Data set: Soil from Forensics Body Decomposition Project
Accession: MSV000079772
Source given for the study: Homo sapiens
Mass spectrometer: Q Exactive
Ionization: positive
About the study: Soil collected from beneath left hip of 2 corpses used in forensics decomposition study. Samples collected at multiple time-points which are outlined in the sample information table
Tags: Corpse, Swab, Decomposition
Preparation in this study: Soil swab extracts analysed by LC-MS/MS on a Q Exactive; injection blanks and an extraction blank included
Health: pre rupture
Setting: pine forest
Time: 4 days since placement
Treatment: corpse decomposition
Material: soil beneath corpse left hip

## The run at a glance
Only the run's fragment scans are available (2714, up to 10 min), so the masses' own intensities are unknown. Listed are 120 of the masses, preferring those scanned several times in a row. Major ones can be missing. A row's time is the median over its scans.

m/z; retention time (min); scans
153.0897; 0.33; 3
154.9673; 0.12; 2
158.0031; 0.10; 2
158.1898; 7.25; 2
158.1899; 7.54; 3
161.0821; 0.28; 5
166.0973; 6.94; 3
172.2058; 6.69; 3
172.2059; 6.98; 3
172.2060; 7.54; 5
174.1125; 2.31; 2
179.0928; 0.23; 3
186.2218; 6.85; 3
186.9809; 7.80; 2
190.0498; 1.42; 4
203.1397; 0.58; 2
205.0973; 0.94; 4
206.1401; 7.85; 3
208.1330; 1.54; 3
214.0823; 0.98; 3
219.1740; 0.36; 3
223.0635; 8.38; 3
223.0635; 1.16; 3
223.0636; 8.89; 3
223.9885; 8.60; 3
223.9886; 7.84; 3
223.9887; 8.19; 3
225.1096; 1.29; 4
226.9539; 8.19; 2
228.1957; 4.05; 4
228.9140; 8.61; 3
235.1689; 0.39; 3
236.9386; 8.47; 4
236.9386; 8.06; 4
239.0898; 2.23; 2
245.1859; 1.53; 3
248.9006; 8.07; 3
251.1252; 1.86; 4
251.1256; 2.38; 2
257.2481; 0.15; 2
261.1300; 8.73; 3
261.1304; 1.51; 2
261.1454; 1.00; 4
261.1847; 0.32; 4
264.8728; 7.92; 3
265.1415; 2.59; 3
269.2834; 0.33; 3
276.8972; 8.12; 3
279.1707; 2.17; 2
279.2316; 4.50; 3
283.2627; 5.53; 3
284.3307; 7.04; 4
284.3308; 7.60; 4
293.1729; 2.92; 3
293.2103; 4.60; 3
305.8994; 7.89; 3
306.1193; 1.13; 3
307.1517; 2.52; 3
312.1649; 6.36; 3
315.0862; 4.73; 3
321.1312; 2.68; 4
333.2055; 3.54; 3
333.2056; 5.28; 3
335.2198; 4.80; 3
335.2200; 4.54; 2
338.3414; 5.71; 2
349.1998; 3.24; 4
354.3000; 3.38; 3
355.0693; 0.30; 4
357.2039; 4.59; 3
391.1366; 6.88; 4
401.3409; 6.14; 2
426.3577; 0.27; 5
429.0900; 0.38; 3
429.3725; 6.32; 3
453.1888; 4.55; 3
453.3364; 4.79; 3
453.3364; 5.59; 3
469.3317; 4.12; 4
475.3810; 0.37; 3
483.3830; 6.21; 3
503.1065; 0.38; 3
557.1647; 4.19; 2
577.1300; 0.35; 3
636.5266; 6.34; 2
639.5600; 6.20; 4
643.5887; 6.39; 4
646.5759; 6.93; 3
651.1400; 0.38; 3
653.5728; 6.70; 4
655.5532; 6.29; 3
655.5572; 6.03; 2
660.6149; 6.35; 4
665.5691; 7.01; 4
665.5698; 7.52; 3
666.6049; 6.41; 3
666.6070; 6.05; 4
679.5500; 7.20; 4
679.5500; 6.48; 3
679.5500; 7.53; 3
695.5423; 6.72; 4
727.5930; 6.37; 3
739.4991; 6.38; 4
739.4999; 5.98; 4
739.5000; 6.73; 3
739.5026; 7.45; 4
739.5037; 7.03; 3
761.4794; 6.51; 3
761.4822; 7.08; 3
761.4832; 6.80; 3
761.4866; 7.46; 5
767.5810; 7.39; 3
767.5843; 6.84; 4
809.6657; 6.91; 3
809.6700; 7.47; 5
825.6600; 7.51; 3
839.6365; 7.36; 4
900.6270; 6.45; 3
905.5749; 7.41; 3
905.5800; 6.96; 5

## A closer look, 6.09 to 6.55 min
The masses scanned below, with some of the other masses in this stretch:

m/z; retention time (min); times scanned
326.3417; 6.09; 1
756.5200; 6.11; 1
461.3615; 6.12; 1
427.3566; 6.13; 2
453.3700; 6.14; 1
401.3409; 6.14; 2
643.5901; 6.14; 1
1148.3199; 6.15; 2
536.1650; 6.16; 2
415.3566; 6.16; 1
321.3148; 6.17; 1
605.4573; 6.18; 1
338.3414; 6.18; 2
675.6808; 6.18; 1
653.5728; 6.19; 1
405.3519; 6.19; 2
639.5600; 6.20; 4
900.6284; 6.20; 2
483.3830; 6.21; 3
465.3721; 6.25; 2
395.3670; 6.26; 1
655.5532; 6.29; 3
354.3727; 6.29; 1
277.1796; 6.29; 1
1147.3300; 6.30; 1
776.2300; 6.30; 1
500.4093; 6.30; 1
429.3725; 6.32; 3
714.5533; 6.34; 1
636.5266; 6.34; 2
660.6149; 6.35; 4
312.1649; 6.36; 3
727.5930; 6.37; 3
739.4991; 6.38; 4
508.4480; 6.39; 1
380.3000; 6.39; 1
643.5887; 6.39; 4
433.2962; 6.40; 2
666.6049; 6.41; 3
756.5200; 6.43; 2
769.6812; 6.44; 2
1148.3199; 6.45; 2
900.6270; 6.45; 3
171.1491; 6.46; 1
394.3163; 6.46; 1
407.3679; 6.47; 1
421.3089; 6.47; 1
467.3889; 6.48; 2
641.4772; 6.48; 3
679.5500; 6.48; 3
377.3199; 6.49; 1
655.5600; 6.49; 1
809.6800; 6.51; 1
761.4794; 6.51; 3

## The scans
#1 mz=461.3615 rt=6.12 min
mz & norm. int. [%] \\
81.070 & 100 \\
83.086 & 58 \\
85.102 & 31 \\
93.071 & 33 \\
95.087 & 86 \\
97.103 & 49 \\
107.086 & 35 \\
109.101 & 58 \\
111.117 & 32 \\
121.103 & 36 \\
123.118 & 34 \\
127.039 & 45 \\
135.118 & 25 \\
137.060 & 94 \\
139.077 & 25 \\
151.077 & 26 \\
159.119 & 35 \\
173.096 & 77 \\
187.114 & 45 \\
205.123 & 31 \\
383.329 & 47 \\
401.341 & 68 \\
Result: The ion is C29H49O4+.

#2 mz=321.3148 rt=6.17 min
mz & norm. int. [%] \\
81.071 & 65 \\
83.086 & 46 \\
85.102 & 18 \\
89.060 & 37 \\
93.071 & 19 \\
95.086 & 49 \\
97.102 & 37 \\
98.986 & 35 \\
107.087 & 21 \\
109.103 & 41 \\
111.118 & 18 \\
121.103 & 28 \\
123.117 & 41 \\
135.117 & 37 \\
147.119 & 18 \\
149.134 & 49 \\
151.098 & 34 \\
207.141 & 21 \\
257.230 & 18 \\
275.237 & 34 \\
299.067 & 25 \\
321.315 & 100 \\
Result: The ion is C22H41O+. This ion alone may not settle the call.

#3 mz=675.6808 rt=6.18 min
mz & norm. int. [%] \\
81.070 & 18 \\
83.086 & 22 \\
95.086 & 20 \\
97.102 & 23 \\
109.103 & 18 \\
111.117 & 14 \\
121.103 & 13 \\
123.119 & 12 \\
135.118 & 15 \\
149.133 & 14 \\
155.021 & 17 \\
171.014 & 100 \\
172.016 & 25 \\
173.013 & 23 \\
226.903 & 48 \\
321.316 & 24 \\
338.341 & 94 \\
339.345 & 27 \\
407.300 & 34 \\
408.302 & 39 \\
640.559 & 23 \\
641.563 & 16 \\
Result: Possibly a dimer of the ion at 338.341. By mass alone: 149.133 C11H17+, 111.117 C8H15+, 97.102 C7H13+, 95.086 C7H11+, 83.086 C6H11+, 81.070 C6H9+. Formula: undetermined. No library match.

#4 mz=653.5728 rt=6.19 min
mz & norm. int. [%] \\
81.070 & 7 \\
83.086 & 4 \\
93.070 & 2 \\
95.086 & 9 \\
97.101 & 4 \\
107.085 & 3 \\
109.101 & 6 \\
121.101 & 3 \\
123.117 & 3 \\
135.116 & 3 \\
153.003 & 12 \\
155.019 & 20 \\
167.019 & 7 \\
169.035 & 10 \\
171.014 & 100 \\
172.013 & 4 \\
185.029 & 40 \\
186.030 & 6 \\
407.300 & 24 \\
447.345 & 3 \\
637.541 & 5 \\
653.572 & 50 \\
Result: By mass alone: 109.101 C8H13+, 95.086 C7H11+, 81.070 C6H9+. Formula: undetermined. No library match.

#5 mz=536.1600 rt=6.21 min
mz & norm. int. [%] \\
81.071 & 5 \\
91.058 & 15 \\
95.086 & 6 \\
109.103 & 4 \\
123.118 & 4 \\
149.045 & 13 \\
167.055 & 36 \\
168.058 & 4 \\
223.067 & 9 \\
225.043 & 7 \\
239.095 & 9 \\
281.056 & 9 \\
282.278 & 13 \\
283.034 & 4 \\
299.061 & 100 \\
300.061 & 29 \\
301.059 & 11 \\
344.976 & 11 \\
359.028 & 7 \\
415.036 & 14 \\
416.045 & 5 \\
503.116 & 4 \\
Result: Likely siloxane background ion.

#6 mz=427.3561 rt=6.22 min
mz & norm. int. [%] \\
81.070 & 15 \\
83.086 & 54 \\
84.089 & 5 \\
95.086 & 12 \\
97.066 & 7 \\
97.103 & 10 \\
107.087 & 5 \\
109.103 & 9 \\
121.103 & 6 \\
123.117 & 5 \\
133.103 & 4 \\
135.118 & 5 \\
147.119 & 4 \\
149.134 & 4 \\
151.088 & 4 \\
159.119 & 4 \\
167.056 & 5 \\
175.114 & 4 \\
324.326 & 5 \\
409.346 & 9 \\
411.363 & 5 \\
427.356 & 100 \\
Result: The ion is C29H47O2+. This scan alone may not settle the call.
Annotated peaks:
- m/z 81.070 C6H9+
- m/z 83.086 C6H11+
- m/z 95.086 C7H11+
- m/z 123.117 C9H15+
- m/z 409.346 C29H45O+ loss of H2O
- m/z 427.356 precursor

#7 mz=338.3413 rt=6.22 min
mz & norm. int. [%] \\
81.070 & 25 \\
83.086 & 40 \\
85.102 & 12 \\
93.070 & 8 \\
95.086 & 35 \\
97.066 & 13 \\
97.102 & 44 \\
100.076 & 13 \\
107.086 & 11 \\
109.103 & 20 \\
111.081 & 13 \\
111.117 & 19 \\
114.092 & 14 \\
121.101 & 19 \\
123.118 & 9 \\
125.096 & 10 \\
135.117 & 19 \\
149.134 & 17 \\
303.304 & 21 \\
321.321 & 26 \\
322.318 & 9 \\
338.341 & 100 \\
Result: C22H44NO+; most likely C22H43NO as [M+H]+. No structure assigned.
Annotated peaks:
- m/z 81.070 C6H9+
- m/z 83.086 C6H11+
- m/z 85.102 C6H13+
- m/z 93.070 C7H9+
- m/z 95.086 C7H11+
- m/z 97.102 C7H13+
- m/z 100.076 C5H10NO+
- m/z 107.086 C8H11+
- m/z 111.081 C7H11O+
- m/z 111.117 C8H15+
- m/z 114.092 C6H12NO+
- m/z 125.096 C8H13O+
- m/z 135.117 C10H15+
- m/z 303.304 C22H39+ loss of H2O + NH3
- m/z 338.341 precursor

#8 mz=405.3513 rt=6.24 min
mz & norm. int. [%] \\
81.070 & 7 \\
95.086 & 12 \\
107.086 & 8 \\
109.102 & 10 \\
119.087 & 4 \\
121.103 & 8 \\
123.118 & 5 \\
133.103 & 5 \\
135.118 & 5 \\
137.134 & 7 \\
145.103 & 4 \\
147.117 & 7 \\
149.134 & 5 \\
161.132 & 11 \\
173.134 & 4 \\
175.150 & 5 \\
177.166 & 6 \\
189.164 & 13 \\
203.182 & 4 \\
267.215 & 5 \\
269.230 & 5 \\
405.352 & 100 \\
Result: The ion is C30H45+. Possibly formed in the source.

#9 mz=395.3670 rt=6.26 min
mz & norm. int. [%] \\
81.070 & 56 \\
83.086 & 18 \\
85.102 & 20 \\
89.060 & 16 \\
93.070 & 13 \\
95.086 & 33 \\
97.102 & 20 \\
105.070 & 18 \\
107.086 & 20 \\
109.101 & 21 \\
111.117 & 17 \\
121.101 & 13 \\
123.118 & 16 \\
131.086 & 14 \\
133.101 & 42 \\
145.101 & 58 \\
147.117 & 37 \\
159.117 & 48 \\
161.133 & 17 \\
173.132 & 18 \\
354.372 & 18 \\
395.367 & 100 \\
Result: Tentative composition C29H47+. Class: Steroids and steroid derivatives.
Annotated peaks:
- m/z 81.070 C6H9+
- m/z 83.086 C6H11+
- m/z 85.102 C6H13+
- m/z 93.070 C7H9+
- m/z 95.086 C7H11+
- m/z 97.102 C7H13+
- m/z 105.070 C8H9+
- m/z 107.086 C8H11+
- m/z 109.101 C8H13+
- m/z 111.117 C8H15+
- m/z 131.086 C10H11+
- m/z 133.101 C10H13+
- m/z 145.101 C11H13+
- m/z 147.117 C11H15+
- m/z 159.117 C12H15+
- m/z 161.133 C12H17+
- m/z 173.132 C13H17+
- m/z 395.367 precursor
Chance of each structure:
- 19% Ikshusterol, CCC(CCC(C)C1CCC2C3C(O)C=C4CC(O)CCC4(C)C3CCC12C)C(C)C as [M+H-2H2O]+
- 4% Stigmast-4-ene-3,6-diol, CCC(CCC(C)C1CCC2C3CC(O)C4=CC(O)CCC4(C)C3CCC12C)C(C)C as [M+H-2H2O]+
- 4% CCC(CCC(C)C1CCC2C3C=CC4=CC=CCC4(C)C3CCC12C)C(C)C as [M+H]+
- 73% not listed

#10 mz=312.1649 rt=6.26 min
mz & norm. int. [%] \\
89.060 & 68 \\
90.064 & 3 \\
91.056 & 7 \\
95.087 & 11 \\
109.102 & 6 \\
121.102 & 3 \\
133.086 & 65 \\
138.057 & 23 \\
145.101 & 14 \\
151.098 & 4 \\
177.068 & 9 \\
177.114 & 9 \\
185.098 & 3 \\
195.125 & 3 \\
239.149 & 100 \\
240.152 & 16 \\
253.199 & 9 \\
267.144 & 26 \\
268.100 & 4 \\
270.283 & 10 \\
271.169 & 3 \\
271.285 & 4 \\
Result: Tentative composition C12H26NO8+. The call may need more than this one scan.
Annotated peaks:
- m/z 89.060 C4H9O2+
- m/z 109.102 C8H13+
- m/z 133.086 C6H13O3+
- m/z 145.101 C11H13+
- m/z 239.149 C10H23O6+ loss of C2H3NO2
- m/z 267.144 C11H23O7+ loss of CH3NO
Chance of each structure for C12H22O8 [M+NH4]+:
- 9% O=COCCOCCOCCOCCOCCOC=O (in silico)
- 3% O=C(O)CCOCCOCCOCCOCCC(=O)O
- 88% not listed

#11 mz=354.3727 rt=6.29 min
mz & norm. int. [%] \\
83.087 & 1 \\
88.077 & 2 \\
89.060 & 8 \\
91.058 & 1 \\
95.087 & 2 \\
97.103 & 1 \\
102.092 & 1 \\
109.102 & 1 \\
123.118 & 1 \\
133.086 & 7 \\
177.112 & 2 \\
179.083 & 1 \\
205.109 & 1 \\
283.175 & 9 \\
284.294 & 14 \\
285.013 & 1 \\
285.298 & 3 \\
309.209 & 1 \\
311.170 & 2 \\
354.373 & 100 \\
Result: Likely amylamine-C18:0, CCCCCCCCCCCCCCCCCC(=O)NCCCCC or a close isomer (C23H47NO, [M+H]+).

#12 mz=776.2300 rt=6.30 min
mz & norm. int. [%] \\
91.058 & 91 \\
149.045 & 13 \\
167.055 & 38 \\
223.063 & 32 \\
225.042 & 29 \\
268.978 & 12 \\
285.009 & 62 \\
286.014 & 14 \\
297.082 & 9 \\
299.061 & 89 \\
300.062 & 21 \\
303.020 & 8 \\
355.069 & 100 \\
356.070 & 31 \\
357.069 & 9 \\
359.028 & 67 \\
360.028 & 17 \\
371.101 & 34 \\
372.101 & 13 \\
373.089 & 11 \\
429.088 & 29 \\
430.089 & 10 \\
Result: Likely siloxane background ion.

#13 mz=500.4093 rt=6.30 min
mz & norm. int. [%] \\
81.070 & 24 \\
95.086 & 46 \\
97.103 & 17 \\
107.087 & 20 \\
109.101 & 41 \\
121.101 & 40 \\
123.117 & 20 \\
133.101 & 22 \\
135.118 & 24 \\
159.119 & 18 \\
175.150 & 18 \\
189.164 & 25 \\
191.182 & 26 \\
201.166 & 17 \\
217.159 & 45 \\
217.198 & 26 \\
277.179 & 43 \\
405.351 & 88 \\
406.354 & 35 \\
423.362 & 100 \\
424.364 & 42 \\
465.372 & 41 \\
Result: C32H54NO3+; most likely C32H50O3 as [M+NH4]+. No structure assigned.

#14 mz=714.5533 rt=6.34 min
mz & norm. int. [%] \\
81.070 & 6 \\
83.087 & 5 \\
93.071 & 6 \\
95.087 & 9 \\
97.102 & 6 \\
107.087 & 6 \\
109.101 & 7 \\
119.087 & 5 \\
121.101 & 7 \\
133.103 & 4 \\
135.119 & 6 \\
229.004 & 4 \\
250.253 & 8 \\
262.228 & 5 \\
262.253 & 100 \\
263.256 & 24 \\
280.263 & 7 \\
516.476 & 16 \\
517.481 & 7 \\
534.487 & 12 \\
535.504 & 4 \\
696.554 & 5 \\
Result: Tentatively the lipid HexCer 34:2;O3 (C40H75NO9, [M+H]+). This scan alone may not settle the call.
Annotated peaks:
- m/z 81.070 C6H9+
- m/z 109.101 C8H13+
- m/z 250.253 C17H32N+
- m/z 262.253 C18H32N+
- m/z 280.263 C18H34NO+
- m/z 534.487 C34H64NO3+

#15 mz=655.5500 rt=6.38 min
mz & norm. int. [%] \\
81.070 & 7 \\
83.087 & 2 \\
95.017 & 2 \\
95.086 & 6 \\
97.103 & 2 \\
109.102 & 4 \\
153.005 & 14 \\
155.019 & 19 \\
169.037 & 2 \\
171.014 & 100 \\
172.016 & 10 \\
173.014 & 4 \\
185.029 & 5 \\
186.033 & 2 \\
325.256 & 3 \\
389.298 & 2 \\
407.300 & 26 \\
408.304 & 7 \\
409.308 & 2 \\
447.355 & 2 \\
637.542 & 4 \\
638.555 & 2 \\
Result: By mass alone: 95.086 C7H11+, 81.070 C6H9+. Formula: undetermined. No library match.

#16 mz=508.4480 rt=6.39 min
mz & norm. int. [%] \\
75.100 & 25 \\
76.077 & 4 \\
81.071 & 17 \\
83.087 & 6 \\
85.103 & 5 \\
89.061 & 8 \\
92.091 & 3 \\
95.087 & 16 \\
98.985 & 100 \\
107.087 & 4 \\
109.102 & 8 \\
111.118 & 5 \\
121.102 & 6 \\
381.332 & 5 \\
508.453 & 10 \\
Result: By mass alone: 109.102 C8H13+. Formula: undetermined. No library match.

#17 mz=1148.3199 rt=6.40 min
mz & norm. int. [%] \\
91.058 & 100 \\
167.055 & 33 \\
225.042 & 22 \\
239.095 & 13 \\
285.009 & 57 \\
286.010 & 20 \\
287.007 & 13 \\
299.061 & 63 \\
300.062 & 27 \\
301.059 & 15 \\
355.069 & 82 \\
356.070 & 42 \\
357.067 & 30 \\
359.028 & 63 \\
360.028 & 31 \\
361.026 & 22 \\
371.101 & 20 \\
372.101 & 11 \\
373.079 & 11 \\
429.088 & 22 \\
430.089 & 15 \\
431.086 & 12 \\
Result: Likely siloxane background ion.

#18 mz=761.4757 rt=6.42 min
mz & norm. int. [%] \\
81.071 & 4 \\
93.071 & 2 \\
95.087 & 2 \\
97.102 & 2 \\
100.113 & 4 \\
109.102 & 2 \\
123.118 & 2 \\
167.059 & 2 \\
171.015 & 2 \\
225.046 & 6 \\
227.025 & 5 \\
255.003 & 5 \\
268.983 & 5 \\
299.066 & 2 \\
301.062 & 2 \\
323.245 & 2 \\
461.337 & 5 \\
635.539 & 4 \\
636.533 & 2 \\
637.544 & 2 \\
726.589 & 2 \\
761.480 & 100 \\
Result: Formula: undetermined. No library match.

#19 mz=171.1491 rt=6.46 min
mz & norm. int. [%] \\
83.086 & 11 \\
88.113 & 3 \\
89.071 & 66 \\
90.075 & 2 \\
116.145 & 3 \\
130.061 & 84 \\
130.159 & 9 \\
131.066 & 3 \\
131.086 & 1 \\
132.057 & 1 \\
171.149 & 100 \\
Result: Tentative composition C9H19N2O+.

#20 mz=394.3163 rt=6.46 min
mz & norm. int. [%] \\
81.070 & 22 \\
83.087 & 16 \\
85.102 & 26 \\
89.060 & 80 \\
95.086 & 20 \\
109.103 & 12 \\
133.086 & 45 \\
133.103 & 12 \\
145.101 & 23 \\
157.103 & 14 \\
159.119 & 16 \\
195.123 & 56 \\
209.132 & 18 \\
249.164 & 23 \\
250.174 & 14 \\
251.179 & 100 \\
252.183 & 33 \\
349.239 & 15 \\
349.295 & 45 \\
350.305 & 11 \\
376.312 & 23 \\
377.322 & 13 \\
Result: Tentative composition C20H44NO6+. This scan alone may not settle the call.

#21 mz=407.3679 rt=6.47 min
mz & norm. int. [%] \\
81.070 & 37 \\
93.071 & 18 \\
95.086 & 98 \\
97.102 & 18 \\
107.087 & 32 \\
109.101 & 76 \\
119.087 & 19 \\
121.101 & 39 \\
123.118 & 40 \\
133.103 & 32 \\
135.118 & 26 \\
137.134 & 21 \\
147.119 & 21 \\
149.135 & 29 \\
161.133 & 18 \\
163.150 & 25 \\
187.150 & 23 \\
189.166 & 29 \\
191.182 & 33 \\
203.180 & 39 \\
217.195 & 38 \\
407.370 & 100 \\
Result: By mass alone: 109.101 C8H13+, 95.086 C7H11+, 81.070 C6H9+. Formula: undetermined. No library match.

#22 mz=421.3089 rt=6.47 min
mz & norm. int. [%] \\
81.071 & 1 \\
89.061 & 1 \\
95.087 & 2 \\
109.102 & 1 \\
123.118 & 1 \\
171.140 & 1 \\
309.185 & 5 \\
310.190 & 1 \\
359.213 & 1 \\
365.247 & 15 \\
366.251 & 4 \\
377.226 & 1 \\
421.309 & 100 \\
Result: Neutral losses: C4H8 to 365.247. Ranked ion formulas (unconfirmed): C29H41O2+, score 0.55. If C29H41O2+: assigned product ions: 365.247 C25H33O2+, 309.185 C21H25O2+, 123.118 C9H15+. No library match.

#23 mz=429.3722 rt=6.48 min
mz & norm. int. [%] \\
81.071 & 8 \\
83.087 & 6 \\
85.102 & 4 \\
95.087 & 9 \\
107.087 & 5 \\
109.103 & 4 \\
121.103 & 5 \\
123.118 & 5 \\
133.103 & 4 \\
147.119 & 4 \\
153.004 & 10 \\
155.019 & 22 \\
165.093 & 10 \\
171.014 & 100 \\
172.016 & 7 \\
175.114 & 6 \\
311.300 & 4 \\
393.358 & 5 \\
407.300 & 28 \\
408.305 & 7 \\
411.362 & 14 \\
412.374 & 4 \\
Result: The ion is C29H49O2+. This scan alone may not settle the call. Much of the strong signal is not assigned to this ion.

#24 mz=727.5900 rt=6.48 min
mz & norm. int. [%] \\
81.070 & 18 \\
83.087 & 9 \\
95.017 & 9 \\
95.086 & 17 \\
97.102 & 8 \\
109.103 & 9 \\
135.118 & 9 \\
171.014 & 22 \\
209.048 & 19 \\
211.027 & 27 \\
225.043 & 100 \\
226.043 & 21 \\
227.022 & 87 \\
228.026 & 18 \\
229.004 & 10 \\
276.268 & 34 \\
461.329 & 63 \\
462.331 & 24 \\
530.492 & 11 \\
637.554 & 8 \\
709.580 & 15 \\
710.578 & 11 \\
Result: Neutral losses: H2O to 709.580. By mass alone: 95.086 C7H11+, 81.070 C6H9+. Formula: undetermined. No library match.

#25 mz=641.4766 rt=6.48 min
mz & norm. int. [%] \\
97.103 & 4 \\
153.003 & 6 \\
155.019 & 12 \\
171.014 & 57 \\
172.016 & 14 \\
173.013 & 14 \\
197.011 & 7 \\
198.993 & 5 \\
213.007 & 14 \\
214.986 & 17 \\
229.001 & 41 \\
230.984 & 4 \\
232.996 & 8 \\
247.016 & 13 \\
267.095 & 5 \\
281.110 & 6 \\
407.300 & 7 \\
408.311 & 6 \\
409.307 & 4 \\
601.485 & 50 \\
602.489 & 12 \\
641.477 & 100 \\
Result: Tentative composition C38H66NaO6+. This ion alone may not settle the call.

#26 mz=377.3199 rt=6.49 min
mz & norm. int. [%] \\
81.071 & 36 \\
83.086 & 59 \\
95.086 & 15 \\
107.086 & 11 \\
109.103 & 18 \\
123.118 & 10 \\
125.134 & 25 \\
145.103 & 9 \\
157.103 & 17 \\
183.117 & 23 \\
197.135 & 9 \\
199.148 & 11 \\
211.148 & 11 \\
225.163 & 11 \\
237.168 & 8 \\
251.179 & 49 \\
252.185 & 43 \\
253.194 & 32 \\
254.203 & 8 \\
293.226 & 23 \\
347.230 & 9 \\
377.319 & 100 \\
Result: The ion is C28H41+.

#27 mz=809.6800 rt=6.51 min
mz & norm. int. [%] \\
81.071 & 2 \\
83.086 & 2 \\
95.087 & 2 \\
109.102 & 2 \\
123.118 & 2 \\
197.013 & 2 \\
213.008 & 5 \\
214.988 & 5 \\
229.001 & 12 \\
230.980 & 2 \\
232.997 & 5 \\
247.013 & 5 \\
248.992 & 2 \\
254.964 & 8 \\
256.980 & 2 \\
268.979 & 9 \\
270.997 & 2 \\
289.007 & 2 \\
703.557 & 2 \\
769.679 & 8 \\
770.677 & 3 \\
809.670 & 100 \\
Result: By mass alone: 83.086 C6H11+, 81.071 C6H9+. Formula: undetermined. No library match.

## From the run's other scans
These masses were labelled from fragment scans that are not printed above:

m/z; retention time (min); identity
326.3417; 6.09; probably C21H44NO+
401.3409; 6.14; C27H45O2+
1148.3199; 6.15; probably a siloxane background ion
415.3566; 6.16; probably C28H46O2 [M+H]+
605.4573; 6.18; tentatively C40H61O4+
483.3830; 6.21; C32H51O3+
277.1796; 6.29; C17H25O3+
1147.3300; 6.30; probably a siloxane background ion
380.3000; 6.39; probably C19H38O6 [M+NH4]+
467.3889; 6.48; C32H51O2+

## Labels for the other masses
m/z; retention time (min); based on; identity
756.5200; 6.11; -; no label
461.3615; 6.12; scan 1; probably C29H49O4+
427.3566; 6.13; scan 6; probably C29H47O2+
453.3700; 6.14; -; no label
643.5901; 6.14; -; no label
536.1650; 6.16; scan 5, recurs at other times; probably a siloxane background ion (perhaps background, or a peak's tail)
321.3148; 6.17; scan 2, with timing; probably [M+H-NH3]+ of the molecule that gives 338.3414 (C22H43NO)
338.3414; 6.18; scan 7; probably C22H43NO [M+H]+
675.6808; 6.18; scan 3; no label
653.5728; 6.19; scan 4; no label
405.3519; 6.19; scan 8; probably C30H45+
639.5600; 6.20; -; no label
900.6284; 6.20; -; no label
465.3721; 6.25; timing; probably [M+H-H2O]+ of the molecule that gives 500.4093 (C32H50O3)
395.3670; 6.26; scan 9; tentatively C29H47+
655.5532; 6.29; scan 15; no label
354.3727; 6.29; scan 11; likely amylamine-C18:0 or an isomer, C23H47NO [M+H]+
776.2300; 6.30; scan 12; probably a siloxane background ion
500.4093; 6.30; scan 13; probably C32H50O3 [M+NH4]+
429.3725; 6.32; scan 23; probably C29H49O2+ (the spectrum may be mixed)
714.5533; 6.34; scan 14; tentatively HexCer 34:2;O3, C40H75NO9 [M+H]+
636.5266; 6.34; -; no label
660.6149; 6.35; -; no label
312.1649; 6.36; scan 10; tentatively C12H26NO8+
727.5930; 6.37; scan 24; no label
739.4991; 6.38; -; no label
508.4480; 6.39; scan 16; no label
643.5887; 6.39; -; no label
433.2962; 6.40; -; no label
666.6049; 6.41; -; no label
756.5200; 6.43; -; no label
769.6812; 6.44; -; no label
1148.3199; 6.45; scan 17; probably a siloxane background ion
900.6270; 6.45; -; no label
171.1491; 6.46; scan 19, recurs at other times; tentatively C9H19N2O+ (perhaps background, or a peak's tail)
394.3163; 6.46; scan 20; tentatively C20H44NO6+
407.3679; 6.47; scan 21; no label
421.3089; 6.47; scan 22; no label
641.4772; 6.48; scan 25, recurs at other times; tentatively C38H66NaO6+ (perhaps background, or a peak's tail)
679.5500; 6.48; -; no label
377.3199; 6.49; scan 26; probably C28H41+
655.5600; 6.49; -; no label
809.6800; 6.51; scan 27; no label
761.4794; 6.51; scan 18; no label

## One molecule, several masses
- At 6.18 min, 2 masses probably come from one molecule, C22H43NO: 338.3414 [M+H]+ and 321.3148 [M+H-NH3]+.
- At 6.30 min, 2 masses probably come from one molecule, C32H50O3: 500.4093 [M+NH4]+ and 465.3721 [M+H-H2O]+.